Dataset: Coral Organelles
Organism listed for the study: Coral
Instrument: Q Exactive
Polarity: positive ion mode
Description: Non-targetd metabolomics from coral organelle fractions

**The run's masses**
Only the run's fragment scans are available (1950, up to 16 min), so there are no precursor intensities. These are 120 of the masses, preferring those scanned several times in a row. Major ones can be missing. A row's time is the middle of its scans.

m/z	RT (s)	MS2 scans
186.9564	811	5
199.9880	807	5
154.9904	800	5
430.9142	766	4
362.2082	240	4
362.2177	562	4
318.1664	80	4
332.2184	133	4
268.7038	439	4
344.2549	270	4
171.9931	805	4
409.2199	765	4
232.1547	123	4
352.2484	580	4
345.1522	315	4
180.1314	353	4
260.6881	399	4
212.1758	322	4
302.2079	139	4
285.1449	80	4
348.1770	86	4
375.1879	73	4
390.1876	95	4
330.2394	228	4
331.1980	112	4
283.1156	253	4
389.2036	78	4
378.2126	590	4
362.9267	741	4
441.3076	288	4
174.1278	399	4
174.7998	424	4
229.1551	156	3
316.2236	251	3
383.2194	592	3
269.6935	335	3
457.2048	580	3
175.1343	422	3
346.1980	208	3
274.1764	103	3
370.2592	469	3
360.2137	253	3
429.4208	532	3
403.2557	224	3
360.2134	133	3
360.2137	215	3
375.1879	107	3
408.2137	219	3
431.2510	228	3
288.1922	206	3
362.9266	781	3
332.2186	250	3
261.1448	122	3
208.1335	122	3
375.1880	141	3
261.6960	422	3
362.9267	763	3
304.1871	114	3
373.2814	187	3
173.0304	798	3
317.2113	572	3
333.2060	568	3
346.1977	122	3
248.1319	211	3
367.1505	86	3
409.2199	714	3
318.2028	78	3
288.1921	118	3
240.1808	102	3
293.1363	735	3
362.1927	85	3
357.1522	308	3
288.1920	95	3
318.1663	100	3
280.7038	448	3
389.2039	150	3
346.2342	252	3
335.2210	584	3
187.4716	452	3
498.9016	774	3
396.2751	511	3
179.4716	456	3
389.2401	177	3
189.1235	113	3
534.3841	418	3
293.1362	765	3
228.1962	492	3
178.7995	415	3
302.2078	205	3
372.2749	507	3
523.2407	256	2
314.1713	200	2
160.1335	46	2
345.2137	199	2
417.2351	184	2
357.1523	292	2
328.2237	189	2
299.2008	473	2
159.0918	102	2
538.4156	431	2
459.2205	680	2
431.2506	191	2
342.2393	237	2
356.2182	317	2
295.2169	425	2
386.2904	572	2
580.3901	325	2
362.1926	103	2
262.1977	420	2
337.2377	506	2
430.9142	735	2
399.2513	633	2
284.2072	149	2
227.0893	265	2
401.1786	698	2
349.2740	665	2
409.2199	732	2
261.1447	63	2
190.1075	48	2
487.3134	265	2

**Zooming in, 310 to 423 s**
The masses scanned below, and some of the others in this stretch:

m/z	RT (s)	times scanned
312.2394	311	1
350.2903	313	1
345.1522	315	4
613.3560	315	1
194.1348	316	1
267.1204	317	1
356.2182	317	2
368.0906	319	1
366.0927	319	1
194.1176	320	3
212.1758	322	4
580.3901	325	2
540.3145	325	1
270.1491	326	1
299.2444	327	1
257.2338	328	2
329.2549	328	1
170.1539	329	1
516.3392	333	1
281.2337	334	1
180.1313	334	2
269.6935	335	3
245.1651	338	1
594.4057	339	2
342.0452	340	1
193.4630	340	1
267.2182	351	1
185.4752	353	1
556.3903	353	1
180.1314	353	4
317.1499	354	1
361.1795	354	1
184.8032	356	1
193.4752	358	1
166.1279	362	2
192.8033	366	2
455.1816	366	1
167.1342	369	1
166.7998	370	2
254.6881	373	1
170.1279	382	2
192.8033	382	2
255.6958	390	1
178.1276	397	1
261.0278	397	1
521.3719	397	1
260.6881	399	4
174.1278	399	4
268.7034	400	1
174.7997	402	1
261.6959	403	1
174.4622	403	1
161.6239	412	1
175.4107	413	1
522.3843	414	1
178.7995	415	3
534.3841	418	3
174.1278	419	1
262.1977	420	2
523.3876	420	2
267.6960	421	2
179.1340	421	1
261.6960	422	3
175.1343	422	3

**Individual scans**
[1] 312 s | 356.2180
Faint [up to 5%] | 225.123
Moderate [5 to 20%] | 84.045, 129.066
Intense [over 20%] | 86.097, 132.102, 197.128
Composition C17H30N3O5+; not identified further.
Peak assignments: 225.123 = C11H17N2O3+ (C6H13NO2 lost); 197.128 = C10H17N2O2+ (C7H13NO3 lost); 132.102 = C6H14NO2+; 129.066 = C5H9N2O2+; 86.097 = C5H12N+; 84.045 = C4H6NO+

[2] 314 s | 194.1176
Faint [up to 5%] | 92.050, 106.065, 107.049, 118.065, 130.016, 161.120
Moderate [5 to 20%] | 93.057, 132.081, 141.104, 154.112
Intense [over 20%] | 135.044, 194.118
Composition C11H16NO2+; not identified further.
Ranked candidates for C11H16NO2 [M]+: 19% (4-carboxyphenyl)methyl-trimethylazanium, C[N+](C)(C)Cc1ccc(C(=O)O)cc1; 81% not listed
Peak assignments: 194.118 = C11H16NO2+ (precursor); 135.044 = C8H7O2+ (C3H9N lost); 132.081 = C9H10N+ (C2H6O2 lost); 107.049 = C7H7O+ (C4H9NO lost); 106.065 = C7H8N+ (C4H8O2 lost); 93.057 = C6H7N+•; 92.050 = C6H6N+ (C5H10O2 lost)

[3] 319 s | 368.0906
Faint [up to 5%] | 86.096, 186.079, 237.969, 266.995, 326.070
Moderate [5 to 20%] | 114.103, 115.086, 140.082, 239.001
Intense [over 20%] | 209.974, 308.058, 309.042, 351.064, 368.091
Tentative composition C15H21BrN5O+. The selected precursor is its M+2 isotope peak.

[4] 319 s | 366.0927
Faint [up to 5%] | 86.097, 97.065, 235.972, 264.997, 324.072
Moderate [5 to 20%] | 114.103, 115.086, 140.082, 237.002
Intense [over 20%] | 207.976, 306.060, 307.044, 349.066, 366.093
Ion C15H21BrN5O+, likely [M+H]+ of C15H20BrN5O; structure open. Likely class: Indoles and derivatives.
Ranked candidates for C15H20BrN5O [M+H]+: 20% N=C(N)NCCCCNC(=O)Cc1c[nH]c2cc(Br)ccc12 (in silico); 80% not listed
Peak assignments: 366.093 = C15H21BrN5O+ (precursor); 349.066 = C15H18BrN4O+ (NH3 lost); 324.072 = C14H19BrN3O+ (CH2N2 lost); 307.044 = C14H16BrN2O+ (CH5N3 lost); 306.060 = C14H17BrN3+ (CH4N2O lost); 264.997 = C11H10BrN2O+ (C4H11N3 lost); 237.002 = C10H10BrN2+ (C5H11N3O lost); 207.976 = C9H7BrN+ (C6H14N4O lost); 140.082 = C6H10N3O+; 115.086 = C5H11N2O+; 114.103 = C5H12N3+; 97.065 = C6H9O+

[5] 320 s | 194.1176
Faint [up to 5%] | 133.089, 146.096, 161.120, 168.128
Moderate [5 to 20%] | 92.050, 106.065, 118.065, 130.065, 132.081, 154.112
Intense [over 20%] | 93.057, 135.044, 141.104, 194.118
Composition C11H16NO2+; not identified further.
Peak assignments: 194.118 = C11H16NO2+ (precursor); 146.096 = C10H12N+ (CH4O2 lost); 135.044 = C8H7O2+ (C3H9N lost); 132.081 = C9H10N+ (C2H6O2 lost); 130.065 = C9H8N+; 118.065 = C8H8N+ (C3H8O2 lost); 106.065 = C7H8N+ (C4H8O2 lost); 93.057 = C6H7N+•; 92.050 = C6H6N+ (C5H10O2 lost)

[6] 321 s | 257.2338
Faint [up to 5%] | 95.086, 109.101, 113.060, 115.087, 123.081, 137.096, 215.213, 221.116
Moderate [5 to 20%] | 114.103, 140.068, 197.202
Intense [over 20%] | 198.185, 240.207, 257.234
Level 3: related to the [M+H]+ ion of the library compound, CCCCCCCCCC(=O)NCCCCN=C(N)N, with -C2H4 (-28.0313 Da). Likely C13H28N4O, observed as [M+H]+. Most simply C2H4 fewer (chain two carbons shorter), position undetermined. Treat the relationship as a lead only.
Peak assignments: 257.234 = C13H29N4O+ (precursor); 240.207 = C13H26N3O+ (NH3 lost); 215.213 = C12H27N2O+ (CH2N2 lost); 198.185 = C12H24NO+ (CH5N3 lost); 197.202 = C12H25N2+ (CH4N2O lost); 115.087 = C5H11N2O+ (C8H18N2 lost); 114.103 = C5H12N3+ (C8H17NO lost)

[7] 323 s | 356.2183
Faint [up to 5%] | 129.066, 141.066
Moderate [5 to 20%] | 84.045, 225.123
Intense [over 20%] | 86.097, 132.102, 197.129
Composition C17H30N3O5+; not identified further.
Peak assignments: 225.123 = C11H17N2O3+ (C6H13NO2 lost); 197.129 = C10H17N2O2+ (C7H13NO3 lost); 141.066 = C6H9N2O2+; 132.102 = C6H14NO2+; 129.066 = C5H9N2O2+; 86.097 = C5H12N+; 84.045 = C4H6NO+

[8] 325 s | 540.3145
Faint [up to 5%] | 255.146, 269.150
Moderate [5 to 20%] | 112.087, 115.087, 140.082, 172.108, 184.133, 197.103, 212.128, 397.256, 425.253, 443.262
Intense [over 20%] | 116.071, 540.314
Ion C24H42N7O7+, likely [M+H]+ of C24H41N7O7; structure open.
Peak assignments: 540.314 = C24H42N7O7+ (precursor); 443.262 = C19H35N6O6+ (C5H7NO lost); 397.256 = C18H33N6O4+ (C6H9NO3 lost); 269.150 = C13H21N2O4+; 255.146 = C11H19N4O3+; 212.128 = C11H18NO3+; 197.103 = C8H13N4O2+; 184.133 = C10H18NO2+; 172.108 = C7H14N3O2+; 140.082 = C6H10N3O+; 116.071 = C5H10NO2+; 115.087 = C5H11N2O+; 112.087 = C5H10N3+

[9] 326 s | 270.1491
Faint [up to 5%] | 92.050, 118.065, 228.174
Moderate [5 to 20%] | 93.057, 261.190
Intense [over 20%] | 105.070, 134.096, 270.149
Ion C17H20NO2+, likely [M+H]+ of C17H19NO2; structure open.
Ranked candidates for C17H19NO2 [M+H]+: 26% 4-[2-(3-phenylprop-2-enylamino)ethyl]benzene-1,2-diol, Oc1ccc(CCNCC=Cc2ccccc2)cc1O; 8% 3-phenyl-2-(2-phenylethylamino)propanoic acid, O=C(O)C(Cc1ccccc1)NCCc1ccccc1; 7% 2-phenyl-3-(2-phenylethylamino)propanoic acid, O=C(O)C(CNCCc1ccccc1)c1ccccc1; 59% not listed
Peak assignments: 270.149 = C17H20NO2+ (precursor); 134.096 = C9H12N+ (C8H8O2 lost); 105.070 = C8H9+ (C9H11NO2 lost)

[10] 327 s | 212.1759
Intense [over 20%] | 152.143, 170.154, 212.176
Composition C11H22N3O+; not identified further.
Peak assignments: 212.176 = C11H22N3O+ (precursor); 170.154 = C10H20NO+ (CH2N2 lost); 152.143 = C10H18N+ (CH4N2O lost)

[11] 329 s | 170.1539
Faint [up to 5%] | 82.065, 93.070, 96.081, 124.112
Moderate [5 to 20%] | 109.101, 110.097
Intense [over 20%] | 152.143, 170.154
Composition C10H20NO+; not identified further.
Peak assignments: 170.154 = C10H20NO+ (precursor); 152.143 = C10H18N+ (H2O lost); 124.112 = C8H14N+ (C2H6O lost); 110.097 = C7H12N+ (C3H8O lost); 109.101 = C8H13+ (C2H7NO lost); 93.070 = C7H9+

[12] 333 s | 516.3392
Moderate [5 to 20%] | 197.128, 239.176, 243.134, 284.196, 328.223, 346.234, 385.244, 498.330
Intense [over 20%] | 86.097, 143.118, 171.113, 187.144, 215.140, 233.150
Ion C24H46N5O7+, likely [M+H]+ of C24H45N5O7; structure open. Likely class: Carboxylic acids and derivatives.
Peak assignments: 498.330 = C24H44N5O6+ (H2O lost); 385.244 = C18H33N4O5+ (C6H13NO2 lost); 346.234 = C16H32N3O5+ (C8H14N2O2 lost); 328.223 = C16H30N3O4+ (C8H16N2O3 lost); 284.196 = C14H26N3O3+; 243.134 = C11H19N2O4+; 239.176 = C13H23N2O2+; 233.150 = C10H21N2O4+; 215.140 = C10H19N2O3+; 197.128 = C10H17N2O2+; 187.144 = C9H19N2O2+; 171.113 = C8H15N2O2+; 143.118 = C7H15N2O+; 86.097 = C5H12N+

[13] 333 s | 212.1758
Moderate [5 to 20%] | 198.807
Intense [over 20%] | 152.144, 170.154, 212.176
Ion C11H22N3O+, likely [M+H]+ of C11H21N3O; structure open.
Peak assignments: 212.176 = C11H22N3O+ (precursor); 170.154 = C10H20NO+ (CH2N2 lost); 152.144 = C10H18N+ (CH4N2O lost)

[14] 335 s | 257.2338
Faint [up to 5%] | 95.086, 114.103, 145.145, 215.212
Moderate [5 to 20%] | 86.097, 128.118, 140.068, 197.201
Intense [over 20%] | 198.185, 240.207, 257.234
Ion C13H29N4O+, likely [M+H]+ of C13H28N4O; structure open. Likely class: Fatty Acyls.
Peak assignments: 257.234 = C13H29N4O+ (precursor); 240.207 = C13H26N3O+ (NH3 lost); 215.212 = C12H27N2O+ (CH2N2 lost); 198.185 = C12H24NO+ (CH5N3 lost); 197.201 = C12H25N2+ (CH4N2O lost); 145.145 = C6H17N4+ (C7H12O lost); 128.118 = C6H14N3+ (C7H15NO lost); 95.086 = C7H11+ (C6H18N4O lost); 86.097 = C5H12N+ (C8H17N3O lost)

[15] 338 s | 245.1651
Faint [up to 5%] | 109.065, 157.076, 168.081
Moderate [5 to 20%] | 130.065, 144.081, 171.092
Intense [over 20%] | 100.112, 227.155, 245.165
[M+H]+ of C15H20N2O; best candidate, uncertain: 1-(1H-indol-3-yl)-2-(3-methylbutylamino)ethanone, CC(C)CCNCC(=O)c1c[nH]c2ccccc12.
Ranked candidates for C15H20N2O [M+H]+: 50% 1-(1H-indol-3-yl)-2-(3-methylbutylamino)ethanone, CC(C)CCNCC(=O)c1c[nH]c2ccccc12; 19% 1-(1H-indol-3-yl)-2-(pentylamino)ethanone, CCCCCNCC(=O)c1c[nH]c2ccccc12; 31% not listed
Peak assignments: 245.165 = C15H21N2O+ (precursor); 227.155 = C15H19N2+ (H2O lost); 171.092 = C11H11N2+ (C4H10O lost); 157.076 = C10H9N2+ (C5H12O lost); 144.081 = C10H10N+ (C5H11NO lost); 130.065 = C9H8N+ (C6H13NO lost); 100.112 = C6H14N+ (C9H7NO lost)

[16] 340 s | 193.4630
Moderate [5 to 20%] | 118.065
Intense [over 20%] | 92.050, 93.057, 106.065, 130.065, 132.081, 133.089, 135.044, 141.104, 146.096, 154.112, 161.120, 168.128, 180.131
Not annotated.

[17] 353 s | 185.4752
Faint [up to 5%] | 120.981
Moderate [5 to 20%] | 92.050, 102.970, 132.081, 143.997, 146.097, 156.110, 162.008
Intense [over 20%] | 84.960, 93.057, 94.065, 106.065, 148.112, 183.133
Not annotated.

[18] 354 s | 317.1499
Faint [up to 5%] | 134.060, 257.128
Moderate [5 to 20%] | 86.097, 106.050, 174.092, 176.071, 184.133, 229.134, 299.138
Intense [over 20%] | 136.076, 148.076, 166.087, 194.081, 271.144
Composition C17H21N2O4+; not identified further.
Peak assignments: 271.144 = C16H19N2O2+ (CH2O2 lost); 257.128 = C15H17N2O2+ (C2H4O2 lost); 229.134 = C14H17N2O+ (C3H4O3 lost); 194.081 = C10H12NO3+ (C7H9NO lost); 176.071 = C10H10NO2+ (C7H11NO2 lost); 174.092 = C11H12NO+ (C6H9NO3 lost); 166.087 = C9H12NO2+ (C8H9NO2 lost); 148.076 = C9H10NO+ (C8H11NO3 lost); 136.076 = C8H10NO+ (C9H11NO3 lost); 134.060 = C8H8NO+ (C9H13NO3 lost); 106.050 = C3H8NO3+; 86.097 = C5H12N+

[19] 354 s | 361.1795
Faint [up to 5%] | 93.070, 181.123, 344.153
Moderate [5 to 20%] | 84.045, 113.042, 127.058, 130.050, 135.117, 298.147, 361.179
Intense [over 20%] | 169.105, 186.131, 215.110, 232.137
Tentative composition C16H29N2O5S+.
Peak assignments: 361.179 = C16H29N2O5S+ (precursor); 344.153 = C16H26NO5S+ (NH3 lost); 298.147 = C15H24NO3S+ (CH5NO2 lost); 232.137 = C11H22NO2S+ (C5H7NO3 lost); 215.110 = C11H19O2S+ (C5H10N2O3 lost); 186.131 = C10H20NS+ (C6H9NO5 lost); 181.123 = C11H17O2+ (C5H12N2O3S lost); 169.105 = C10H17S+ (C6H12N2O5 lost); 135.117 = C10H15+; 130.050 = C5H8NO3+; 127.058 = C7H11S+; 113.042 = C6H9S+; 93.070 = C7H9+; 84.045 = C4H6NO+

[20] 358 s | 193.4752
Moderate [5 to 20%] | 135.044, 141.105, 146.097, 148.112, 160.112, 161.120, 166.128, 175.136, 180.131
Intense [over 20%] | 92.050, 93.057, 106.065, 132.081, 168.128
Unassigned.

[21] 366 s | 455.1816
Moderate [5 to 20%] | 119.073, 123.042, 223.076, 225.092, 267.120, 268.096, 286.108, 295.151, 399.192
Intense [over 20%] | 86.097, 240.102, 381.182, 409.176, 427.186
Ion C24H27N2O7+, likely [M+H]+ of C24H26N2O7; structure open.
Peak assignments: 427.186 = C23H27N2O6+ (CO lost); 409.176 = C23H25N2O5+ (CH2O2 lost); 399.192 = C22H27N2O5+ (C2O2 lost); 381.182 = C22H25N2O4+ (C2H2O3 lost); 286.108 = C16H16NO4+ (C8H11NO3 lost); 268.096 = C16H14NO3+ (C8H13NO4 lost); 267.120 = C9H19N2O7+ (C15H8 lost); 240.102 = C15H14NO2+; 225.092 = C15H13O2+; 223.076 = C15H11O2+; 86.097 = C5H12N+

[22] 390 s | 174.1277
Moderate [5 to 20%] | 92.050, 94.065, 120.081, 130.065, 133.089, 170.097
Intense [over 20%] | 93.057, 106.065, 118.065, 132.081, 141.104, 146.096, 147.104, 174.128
Composition C12H16N+; not identified further.
Peak assignments: 174.128 = C12H16N+ (precursor); 147.104 = C10H13N+•; 146.096 = C10H12N+ (C2H4 lost); 133.089 = C9H11N+•; 132.081 = C9H10N+ (C3H6 lost); 130.065 = C9H8N+ (C3H8 lost); 120.081 = C8H10N+ (C4H6 lost); 118.065 = C8H8N+ (C4H8 lost); 106.065 = C7H8N+ (C5H8 lost); 94.065 = C6H8N+ (C6H8 lost); 93.057 = C6H7N+•; 92.050 = C6H6N+ (C6H10 lost)

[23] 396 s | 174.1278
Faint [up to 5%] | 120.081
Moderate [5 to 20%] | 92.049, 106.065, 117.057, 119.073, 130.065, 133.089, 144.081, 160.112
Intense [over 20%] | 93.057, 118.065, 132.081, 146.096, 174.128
Composition C12H16N+; not identified further.
Peak assignments: 174.128 = C12H16N+ (precursor); 160.112 = C11H14N+ (CH2 lost); 146.096 = C10H12N+ (C2H4 lost); 144.081 = C10H10N+ (C2H6 lost); 132.081 = C9H10N+ (C3H6 lost); 130.065 = C9H8N+ (C3H8 lost); 120.081 = C8H10N+ (C4H6 lost); 118.065 = C8H8N+ (C4H8 lost); 106.065 = C7H8N+ (C5H8 lost); 93.057 = C6H7N+•; 92.049 = C6H6N+ (C6H10 lost)

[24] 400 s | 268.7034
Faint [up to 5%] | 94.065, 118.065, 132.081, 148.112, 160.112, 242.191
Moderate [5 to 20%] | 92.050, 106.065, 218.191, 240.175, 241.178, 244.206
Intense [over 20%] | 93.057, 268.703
Unknown.

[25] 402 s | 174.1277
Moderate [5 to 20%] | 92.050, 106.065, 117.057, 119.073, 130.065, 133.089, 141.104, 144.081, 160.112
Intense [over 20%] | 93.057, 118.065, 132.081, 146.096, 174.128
Composition C12H16N+; not identified further.
Peak assignments: 174.128 = C12H16N+ (precursor); 160.112 = C11H14N+ (CH2 lost); 146.096 = C10H12N+ (C2H4 lost); 144.081 = C10H10N+ (C2H6 lost); 132.081 = C9H10N+ (C3H6 lost); 130.065 = C9H8N+ (C3H8 lost); 118.065 = C8H8N+ (C4H8 lost); 106.065 = C7H8N+ (C5H8 lost); 93.057 = C6H7N+•; 92.050 = C6H6N+ (C6H10 lost)

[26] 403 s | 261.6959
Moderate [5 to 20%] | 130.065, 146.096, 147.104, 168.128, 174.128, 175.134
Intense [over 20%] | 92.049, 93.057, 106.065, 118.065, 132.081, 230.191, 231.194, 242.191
Unassigned.

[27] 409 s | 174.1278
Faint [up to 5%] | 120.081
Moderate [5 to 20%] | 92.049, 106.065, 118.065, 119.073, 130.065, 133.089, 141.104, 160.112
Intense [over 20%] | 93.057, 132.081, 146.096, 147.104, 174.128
Composition C12H16N+; not identified further.
Peak assignments: 174.128 = C12H16N+ (precursor); 160.112 = C11H14N+ (CH2 lost); 147.104 = C10H13N+•; 146.096 = C10H12N+ (C2H4 lost); 132.081 = C9H10N+ (C3H6 lost); 130.065 = C9H8N+ (C3H8 lost); 120.081 = C8H10N+ (C4H6 lost); 118.065 = C8H8N+ (C4H8 lost); 106.065 = C7H8N+ (C5H8 lost); 93.057 = C6H7N+•; 92.049 = C6H6N+ (C6H10 lost)

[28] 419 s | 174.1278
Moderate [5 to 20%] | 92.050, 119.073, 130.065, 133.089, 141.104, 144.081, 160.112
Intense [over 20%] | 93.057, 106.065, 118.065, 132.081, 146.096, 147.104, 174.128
Composition C12H16N+; not identified further.
Peak assignments: 174.128 = C12H16N+ (precursor); 160.112 = C11H14N+ (CH2 lost); 147.104 = C10H13N+•; 146.096 = C10H12N+ (C2H4 lost); 144.081 = C10H10N+ (C2H6 lost); 132.081 = C9H10N+ (C3H6 lost); 130.065 = C9H8N+ (C3H8 lost); 118.065 = C8H8N+ (C4H8 lost); 106.065 = C7H8N+ (C5H8 lost); 93.057 = C6H7N+•; 92.050 = C6H6N+ (C6H10 lost)

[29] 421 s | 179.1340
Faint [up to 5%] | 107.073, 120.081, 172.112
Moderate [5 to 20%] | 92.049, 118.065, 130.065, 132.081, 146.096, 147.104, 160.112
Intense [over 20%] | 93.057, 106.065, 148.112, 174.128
No annotation.

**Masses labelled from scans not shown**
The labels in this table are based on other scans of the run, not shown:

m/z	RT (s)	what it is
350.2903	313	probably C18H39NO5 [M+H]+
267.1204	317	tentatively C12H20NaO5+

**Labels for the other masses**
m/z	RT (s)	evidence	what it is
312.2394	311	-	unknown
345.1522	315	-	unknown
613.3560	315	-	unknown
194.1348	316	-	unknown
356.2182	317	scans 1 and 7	C17H30N3O5+
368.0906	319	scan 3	perhaps an isotope peak of C15H21BrN5O+
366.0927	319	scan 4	probably C15H20BrN5O [M+H]+
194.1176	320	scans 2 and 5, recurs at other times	C11H16NO2+ (perhaps background, or a peak's tail)
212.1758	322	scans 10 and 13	probably C11H21N3O [M+H]+
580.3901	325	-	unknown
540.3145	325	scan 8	probably C24H41N7O7 [M+H]+
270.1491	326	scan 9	probably C17H19NO2 [M+H]+
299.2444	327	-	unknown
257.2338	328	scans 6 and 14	probably C13H28N4O [M+H]+
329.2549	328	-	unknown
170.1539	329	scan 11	C10H20NO+
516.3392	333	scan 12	probably C24H45N5O7 [M+H]+
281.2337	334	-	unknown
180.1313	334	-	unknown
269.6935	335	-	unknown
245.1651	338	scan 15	tentatively 1-(1H-indol-3-yl)-2-(3-methylbutylamino)ethanone, C15H20N2O [M+H]+
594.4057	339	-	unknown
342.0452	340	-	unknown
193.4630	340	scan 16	unknown
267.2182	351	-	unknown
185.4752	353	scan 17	unknown
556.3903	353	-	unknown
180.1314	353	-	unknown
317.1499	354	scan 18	C17H21N2O4+
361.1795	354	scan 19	tentatively C16H29N2O5S+
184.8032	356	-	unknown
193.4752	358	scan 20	unknown
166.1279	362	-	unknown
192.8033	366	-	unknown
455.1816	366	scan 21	probably C24H26N2O7 [M+H]+
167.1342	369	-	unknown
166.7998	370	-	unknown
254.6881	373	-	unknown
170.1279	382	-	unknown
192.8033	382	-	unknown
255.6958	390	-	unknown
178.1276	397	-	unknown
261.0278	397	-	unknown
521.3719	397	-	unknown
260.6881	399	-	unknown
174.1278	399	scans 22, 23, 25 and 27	C12H16N+
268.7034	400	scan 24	unknown
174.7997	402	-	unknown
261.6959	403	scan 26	unknown
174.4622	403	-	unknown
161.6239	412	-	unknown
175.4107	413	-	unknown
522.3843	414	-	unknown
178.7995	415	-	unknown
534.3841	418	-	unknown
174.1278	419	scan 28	C12H16N+
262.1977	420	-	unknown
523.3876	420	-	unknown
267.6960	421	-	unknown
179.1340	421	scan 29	unknown
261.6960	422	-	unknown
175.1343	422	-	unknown